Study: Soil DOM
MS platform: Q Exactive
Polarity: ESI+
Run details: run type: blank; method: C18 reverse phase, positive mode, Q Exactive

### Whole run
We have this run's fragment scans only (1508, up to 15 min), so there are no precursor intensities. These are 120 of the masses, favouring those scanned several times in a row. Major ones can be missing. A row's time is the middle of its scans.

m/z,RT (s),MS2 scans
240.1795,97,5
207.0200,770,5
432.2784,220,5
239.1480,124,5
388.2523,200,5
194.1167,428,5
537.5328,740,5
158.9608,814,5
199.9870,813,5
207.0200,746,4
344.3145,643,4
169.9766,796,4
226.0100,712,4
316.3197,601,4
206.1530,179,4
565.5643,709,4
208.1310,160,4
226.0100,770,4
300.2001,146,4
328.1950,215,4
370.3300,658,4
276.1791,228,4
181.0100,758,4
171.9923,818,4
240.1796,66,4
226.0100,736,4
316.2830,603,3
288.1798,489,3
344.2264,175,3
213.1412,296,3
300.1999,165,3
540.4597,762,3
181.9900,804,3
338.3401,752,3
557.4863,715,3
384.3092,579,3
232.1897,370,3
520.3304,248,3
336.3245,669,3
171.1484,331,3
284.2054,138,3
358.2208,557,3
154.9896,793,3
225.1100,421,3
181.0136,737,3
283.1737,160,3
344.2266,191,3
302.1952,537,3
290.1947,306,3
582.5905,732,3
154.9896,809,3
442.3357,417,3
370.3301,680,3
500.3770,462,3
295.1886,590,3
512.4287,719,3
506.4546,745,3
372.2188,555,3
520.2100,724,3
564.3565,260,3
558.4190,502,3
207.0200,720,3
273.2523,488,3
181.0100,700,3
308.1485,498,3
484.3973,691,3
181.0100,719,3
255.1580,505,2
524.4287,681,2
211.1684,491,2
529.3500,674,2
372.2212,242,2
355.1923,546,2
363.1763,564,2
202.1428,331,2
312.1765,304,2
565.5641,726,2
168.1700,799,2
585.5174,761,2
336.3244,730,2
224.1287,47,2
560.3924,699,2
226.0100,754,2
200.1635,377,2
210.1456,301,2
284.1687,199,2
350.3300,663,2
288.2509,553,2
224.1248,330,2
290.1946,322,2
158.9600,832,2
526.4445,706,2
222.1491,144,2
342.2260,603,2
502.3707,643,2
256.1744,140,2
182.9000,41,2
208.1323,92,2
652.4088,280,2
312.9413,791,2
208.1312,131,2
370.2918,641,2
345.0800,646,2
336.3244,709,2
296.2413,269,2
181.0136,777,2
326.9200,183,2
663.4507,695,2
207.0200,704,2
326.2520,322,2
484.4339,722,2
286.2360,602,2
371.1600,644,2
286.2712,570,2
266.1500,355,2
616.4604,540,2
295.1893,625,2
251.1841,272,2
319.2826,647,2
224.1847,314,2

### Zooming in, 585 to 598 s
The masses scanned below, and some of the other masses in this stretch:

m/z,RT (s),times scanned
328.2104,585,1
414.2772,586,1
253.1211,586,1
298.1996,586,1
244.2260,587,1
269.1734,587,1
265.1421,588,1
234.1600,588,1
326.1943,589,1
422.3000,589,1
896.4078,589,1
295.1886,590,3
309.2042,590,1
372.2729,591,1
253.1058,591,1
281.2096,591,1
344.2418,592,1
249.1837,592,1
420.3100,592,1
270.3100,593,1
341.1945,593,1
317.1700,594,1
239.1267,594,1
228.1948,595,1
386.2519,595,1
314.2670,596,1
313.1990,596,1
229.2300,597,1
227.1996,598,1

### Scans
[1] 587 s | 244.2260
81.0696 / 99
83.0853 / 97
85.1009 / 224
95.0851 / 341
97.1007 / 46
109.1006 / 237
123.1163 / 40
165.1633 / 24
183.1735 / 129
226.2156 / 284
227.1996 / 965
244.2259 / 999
Fragments: 227.1996 C14H27O2+, 226.2156 C14H28NO+, 183.1735 C12H23O+, 109.1006 C8H13+, 95.0851 C7H11+, 85.1009 C6H13+. [M+H]+ of C14H29NO2; a weak lead is N-lauroylethanolamine, CCCCCCCCCCCC(=O)NCCO or something close to it.

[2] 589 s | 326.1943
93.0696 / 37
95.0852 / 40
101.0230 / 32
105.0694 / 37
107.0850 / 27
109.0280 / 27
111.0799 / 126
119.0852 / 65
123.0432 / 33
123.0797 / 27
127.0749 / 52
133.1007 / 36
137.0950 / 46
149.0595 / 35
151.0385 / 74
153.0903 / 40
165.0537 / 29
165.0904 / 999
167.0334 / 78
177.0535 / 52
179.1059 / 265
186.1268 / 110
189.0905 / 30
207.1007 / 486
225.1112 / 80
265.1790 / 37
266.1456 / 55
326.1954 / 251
Assigned ions: 225.1112 C12H17O4+, 207.1007 C12H15O3+, 179.1059 C11H15O2+, 167.0334 C8H7O4+, 165.0904 C10H13O2+, 111.0799 C7H11O+. Ion formula C17H28NO5+; adduct and structure open.

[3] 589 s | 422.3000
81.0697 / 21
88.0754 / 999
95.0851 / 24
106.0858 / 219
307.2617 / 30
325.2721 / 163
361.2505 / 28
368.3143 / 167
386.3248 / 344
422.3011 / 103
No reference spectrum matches. Formula: undetermined. Fragments with one fitting formula: 106.0858 C4H12NO2+, 88.0754 C4H10NO+.

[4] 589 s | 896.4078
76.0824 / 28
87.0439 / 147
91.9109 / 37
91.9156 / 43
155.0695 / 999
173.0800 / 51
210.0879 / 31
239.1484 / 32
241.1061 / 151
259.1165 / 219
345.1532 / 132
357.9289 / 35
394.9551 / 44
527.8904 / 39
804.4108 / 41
Peaks explained: 259.1165 C12H19O6+, 241.1061 C12H17O5+, 155.0695 C8H11O3+. [M+NH4]+ of C40H62O21, probably CC(O)CC(=O)OC(C)CC(=O)OC(C)CC(=O)OC(C)CC(=O)OC(C)CC(=O)OC(C)CC(=O)OC(C)CC(=O)OC(C)CC(=O)OC(C)CC(=O)OC(C)CC(=O)O.
Candidates for C40H62O21 [M+NH4]+, with the chance of each:
  CC(O)CC(=O)OC(C)CC(=O)OC(C)CC(=O)OC(C)CC(=O)OC(C)CC(=O)OC(C)CC(=O)OC(C)CC(=O)OC(C)CC(=O)OC(C)CC(=O)OC(C)CC(=O)O: 0.70
  other: 0.30

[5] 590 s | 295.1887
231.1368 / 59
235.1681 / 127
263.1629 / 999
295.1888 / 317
Fragments: 263.1629 C16H23O3+, 235.1681 C15H23O2+. Ion C17H27O4+, likely [M+H]+ of C17H26O4; structure open.

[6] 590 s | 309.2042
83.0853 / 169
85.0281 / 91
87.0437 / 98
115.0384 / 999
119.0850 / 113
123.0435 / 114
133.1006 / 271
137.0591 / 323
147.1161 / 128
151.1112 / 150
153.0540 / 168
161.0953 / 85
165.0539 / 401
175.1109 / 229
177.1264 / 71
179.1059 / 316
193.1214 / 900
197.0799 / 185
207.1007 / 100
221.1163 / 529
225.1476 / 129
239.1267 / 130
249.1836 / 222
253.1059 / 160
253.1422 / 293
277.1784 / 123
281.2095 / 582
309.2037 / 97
Assigned ions: 193.1214 C12H17O2+, 115.0384 C5H7O3+. Ion formula C18H29O4+; adduct and structure open.

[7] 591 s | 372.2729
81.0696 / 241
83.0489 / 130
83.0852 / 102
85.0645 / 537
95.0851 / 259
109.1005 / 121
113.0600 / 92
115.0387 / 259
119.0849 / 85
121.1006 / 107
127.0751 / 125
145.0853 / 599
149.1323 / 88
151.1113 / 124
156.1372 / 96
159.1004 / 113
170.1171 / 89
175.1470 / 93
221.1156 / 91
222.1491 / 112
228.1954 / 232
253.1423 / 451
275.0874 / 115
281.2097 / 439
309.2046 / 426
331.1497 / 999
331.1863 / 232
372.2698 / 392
Peaks explained: 281.2097 C17H29O3+, 145.0853 C7H13O3+, 85.0645 C5H9O+. Tentative composition C20H38NO5+.

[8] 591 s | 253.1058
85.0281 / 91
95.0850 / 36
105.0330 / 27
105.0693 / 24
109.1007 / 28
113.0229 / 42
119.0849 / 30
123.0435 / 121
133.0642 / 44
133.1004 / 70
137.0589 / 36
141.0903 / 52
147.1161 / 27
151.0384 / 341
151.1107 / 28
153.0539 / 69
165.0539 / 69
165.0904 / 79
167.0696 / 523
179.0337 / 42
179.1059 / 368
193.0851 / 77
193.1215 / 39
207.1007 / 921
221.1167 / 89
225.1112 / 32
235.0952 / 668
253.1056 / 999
Fragment formulas: 235.0952 C13H15O4+, 207.1007 C12H15O3+, 167.0696 C9H11O3+. Ion formula C13H17O5+; adduct and structure open.

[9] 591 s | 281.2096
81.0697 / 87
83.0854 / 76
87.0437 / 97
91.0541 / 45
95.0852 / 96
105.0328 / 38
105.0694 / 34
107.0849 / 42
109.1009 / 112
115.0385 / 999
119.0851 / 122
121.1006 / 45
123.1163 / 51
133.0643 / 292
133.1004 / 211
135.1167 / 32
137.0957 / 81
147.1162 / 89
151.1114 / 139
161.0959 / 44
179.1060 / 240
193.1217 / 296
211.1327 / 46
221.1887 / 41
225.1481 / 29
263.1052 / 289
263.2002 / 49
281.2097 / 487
Fragment formulas: 193.1217 C12H17O2+, 179.1060 C11H15O2+, 133.0643 C9H9O+, 115.0385 C5H7O3+. Ion formula C17H29O3+; adduct and structure open.

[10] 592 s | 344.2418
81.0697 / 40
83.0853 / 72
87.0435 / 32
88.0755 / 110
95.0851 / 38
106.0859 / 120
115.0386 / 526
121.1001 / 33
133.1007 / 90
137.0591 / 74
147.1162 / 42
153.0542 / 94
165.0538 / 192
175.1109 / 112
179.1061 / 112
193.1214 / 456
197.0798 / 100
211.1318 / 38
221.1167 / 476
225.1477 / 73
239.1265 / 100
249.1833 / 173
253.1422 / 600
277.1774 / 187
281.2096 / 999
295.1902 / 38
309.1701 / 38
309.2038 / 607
Peaks explained: 309.2038 C18H29O4+, 281.2096 C17H29O3+, 249.1833 C16H25O2+, 179.1061 C11H15O2+, 165.0538 C9H9O3+, 115.0386 C5H7O3+. Ion C18H34NO5+, likely [M+NH4]+ of C18H30O5; structure open.

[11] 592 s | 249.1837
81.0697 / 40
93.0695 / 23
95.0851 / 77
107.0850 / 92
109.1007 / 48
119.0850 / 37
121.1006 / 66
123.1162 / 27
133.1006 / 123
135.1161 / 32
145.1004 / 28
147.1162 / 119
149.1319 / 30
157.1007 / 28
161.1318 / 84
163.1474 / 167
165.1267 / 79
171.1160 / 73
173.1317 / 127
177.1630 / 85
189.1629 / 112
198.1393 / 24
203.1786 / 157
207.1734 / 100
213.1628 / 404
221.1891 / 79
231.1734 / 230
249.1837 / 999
Assigned ions: 231.1734 C16H23O+, 213.1628 C16H21+. Ion formula C16H25O2+; adduct and structure open.

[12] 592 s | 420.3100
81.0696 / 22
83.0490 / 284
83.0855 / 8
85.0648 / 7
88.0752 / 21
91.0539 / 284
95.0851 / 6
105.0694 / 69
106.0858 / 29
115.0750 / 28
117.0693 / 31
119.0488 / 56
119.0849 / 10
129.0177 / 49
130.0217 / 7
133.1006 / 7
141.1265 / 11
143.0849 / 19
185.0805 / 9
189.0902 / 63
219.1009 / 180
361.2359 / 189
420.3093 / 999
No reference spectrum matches. Candidate ion formulas, none certain: C25H42NO4+, score 0.54. Mass differences fit C3H9N to 361.2359. Fragments with one fitting formula: 129.0177 C5H5O4+, 117.0693 C9H9+, 105.0694 C8H9+, 91.0539 C7H7+, 83.0490 C5H7O+.

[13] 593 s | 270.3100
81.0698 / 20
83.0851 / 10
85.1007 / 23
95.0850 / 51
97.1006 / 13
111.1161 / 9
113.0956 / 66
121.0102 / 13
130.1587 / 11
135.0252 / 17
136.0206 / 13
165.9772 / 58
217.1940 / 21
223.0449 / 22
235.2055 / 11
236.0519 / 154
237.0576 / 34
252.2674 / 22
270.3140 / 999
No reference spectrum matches. Formula: undetermined.

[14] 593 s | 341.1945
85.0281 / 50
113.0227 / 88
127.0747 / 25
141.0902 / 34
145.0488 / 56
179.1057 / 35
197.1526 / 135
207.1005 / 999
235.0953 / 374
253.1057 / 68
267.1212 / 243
Fragments: 267.1212 C14H19O5+, 207.1005 C12H15O3+. Ion C18H29O6+, likely [M+H]+ of C18H28O6; structure open.

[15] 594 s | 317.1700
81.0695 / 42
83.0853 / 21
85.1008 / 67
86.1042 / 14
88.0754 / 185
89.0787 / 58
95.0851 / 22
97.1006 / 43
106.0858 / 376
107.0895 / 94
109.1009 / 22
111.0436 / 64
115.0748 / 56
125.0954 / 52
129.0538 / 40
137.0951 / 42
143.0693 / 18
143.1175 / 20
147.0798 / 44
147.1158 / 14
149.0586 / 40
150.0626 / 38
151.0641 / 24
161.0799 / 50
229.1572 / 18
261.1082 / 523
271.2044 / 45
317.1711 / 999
Comes out with scan 5, and together they fit one molecule, C17H26O4, as [M+H]+ there and [M+Na]+ here. So this ion is probably C17H26NaO4+.

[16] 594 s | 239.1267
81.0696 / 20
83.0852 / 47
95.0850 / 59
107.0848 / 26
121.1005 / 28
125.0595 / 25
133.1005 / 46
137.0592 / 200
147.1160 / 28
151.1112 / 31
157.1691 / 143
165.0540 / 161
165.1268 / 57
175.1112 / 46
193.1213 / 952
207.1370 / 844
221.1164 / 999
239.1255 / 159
Fragments: 221.1164 C13H17O3+, 193.1213 C12H17O2+. Ion C13H19O4+, likely [M+H]+ of C13H18O4; structure open.

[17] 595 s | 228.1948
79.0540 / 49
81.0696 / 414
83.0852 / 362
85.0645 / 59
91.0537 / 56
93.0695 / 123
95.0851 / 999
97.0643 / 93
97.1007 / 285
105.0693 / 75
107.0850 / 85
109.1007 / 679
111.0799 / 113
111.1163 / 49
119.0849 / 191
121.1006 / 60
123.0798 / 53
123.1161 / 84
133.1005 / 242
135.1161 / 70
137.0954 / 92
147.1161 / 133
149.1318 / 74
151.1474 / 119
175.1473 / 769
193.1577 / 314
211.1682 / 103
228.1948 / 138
Peaks explained: 175.1473 C13H19+, 109.1007 C8H13+, 95.0851 C7H11+, 81.0696 C6H9+. Ion formula C13H26NO2+; adduct and structure open.

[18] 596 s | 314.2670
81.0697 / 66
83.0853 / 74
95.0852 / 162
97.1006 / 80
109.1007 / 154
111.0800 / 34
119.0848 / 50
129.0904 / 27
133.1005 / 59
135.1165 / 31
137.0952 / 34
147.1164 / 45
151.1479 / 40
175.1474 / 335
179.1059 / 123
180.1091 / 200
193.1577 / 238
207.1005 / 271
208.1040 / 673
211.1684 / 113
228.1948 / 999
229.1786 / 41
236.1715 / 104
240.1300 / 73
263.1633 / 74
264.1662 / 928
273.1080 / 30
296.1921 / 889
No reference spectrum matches. Formula: undetermined. Fragments with one fitting formula: 109.1007 C8H13+, 97.1006 C7H13+, 95.0852 C7H11+, 83.0853 C6H11+, 81.0697 C6H9+.

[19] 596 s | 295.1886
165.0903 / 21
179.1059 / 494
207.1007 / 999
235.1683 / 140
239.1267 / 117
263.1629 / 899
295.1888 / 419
Assigned ions: 263.1629 C16H23O3+, 207.1007 C12H15O3+. Ion C17H27O4+, likely [M+H]+ of C17H26O4; structure open.

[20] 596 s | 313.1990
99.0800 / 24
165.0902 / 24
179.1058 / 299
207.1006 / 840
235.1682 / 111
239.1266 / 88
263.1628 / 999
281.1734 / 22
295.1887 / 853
Fragment formulas: 295.1887 C17H27O4+, 263.1628 C16H23O3+, 239.1266 C13H19O4+, 235.1682 C15H23O2+, 179.1058 C11H15O2+. Ion formula C17H29O5+; adduct and structure open.

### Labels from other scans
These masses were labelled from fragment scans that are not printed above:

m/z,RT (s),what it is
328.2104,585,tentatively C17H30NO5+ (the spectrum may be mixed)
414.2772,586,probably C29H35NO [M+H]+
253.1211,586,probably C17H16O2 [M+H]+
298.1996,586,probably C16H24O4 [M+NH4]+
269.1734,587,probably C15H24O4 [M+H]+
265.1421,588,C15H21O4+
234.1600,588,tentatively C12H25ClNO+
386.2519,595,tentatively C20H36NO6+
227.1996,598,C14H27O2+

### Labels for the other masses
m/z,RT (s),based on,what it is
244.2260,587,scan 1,"tentatively N-lauroylethanolamine or an isomer, C14H29NO2 [M+H]+"
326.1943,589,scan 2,C17H28NO5+
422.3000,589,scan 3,unknown
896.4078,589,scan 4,"likely CC(O)CC(=O)OC(C)CC(=O)OC(C)CC(=O)OC(C)CC(=O)OC(C)CC(=O)OC(C)CC(=O)OC(C)CC(=O)OC(C)CC(=O)OC(C)CC(=O)OC(C)CC(=O)O, C40H62O21 [M+NH4]+"
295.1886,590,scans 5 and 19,probably C17H26O4 [M+H]+
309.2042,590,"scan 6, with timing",probably [M+H-H2O]+ of the molecule that gives 344.2418 (C18H30O5)
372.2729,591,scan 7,tentatively C20H38NO5+
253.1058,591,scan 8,C13H17O5+
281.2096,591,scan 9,C17H29O3+
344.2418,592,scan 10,probably C18H30O5 [M+NH4]+
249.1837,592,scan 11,C16H25O2+
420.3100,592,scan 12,unknown
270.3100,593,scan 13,unknown
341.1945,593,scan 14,probably C18H28O6 [M+H]+
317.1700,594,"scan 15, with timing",probably [M+Na]+ of the molecule that gives 295.1886 (C17H26O4)
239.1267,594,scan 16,probably C13H18O4 [M+H]+
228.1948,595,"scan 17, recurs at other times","C13H26NO2+ (perhaps background, or a peak's tail)"
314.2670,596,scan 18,unknown
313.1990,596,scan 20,C17H29O5+
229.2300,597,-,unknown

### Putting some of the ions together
- At 590 s, 2 masses probably come from one molecule, C17H26O4: 295.1886 [M+H]+ and 317.1700 [M+Na]+.
- At 592 s, 2 masses probably come from one molecule, C18H30O5: 344.2418 [M+NH4]+ and 309.2042 [M+H-H2O]+.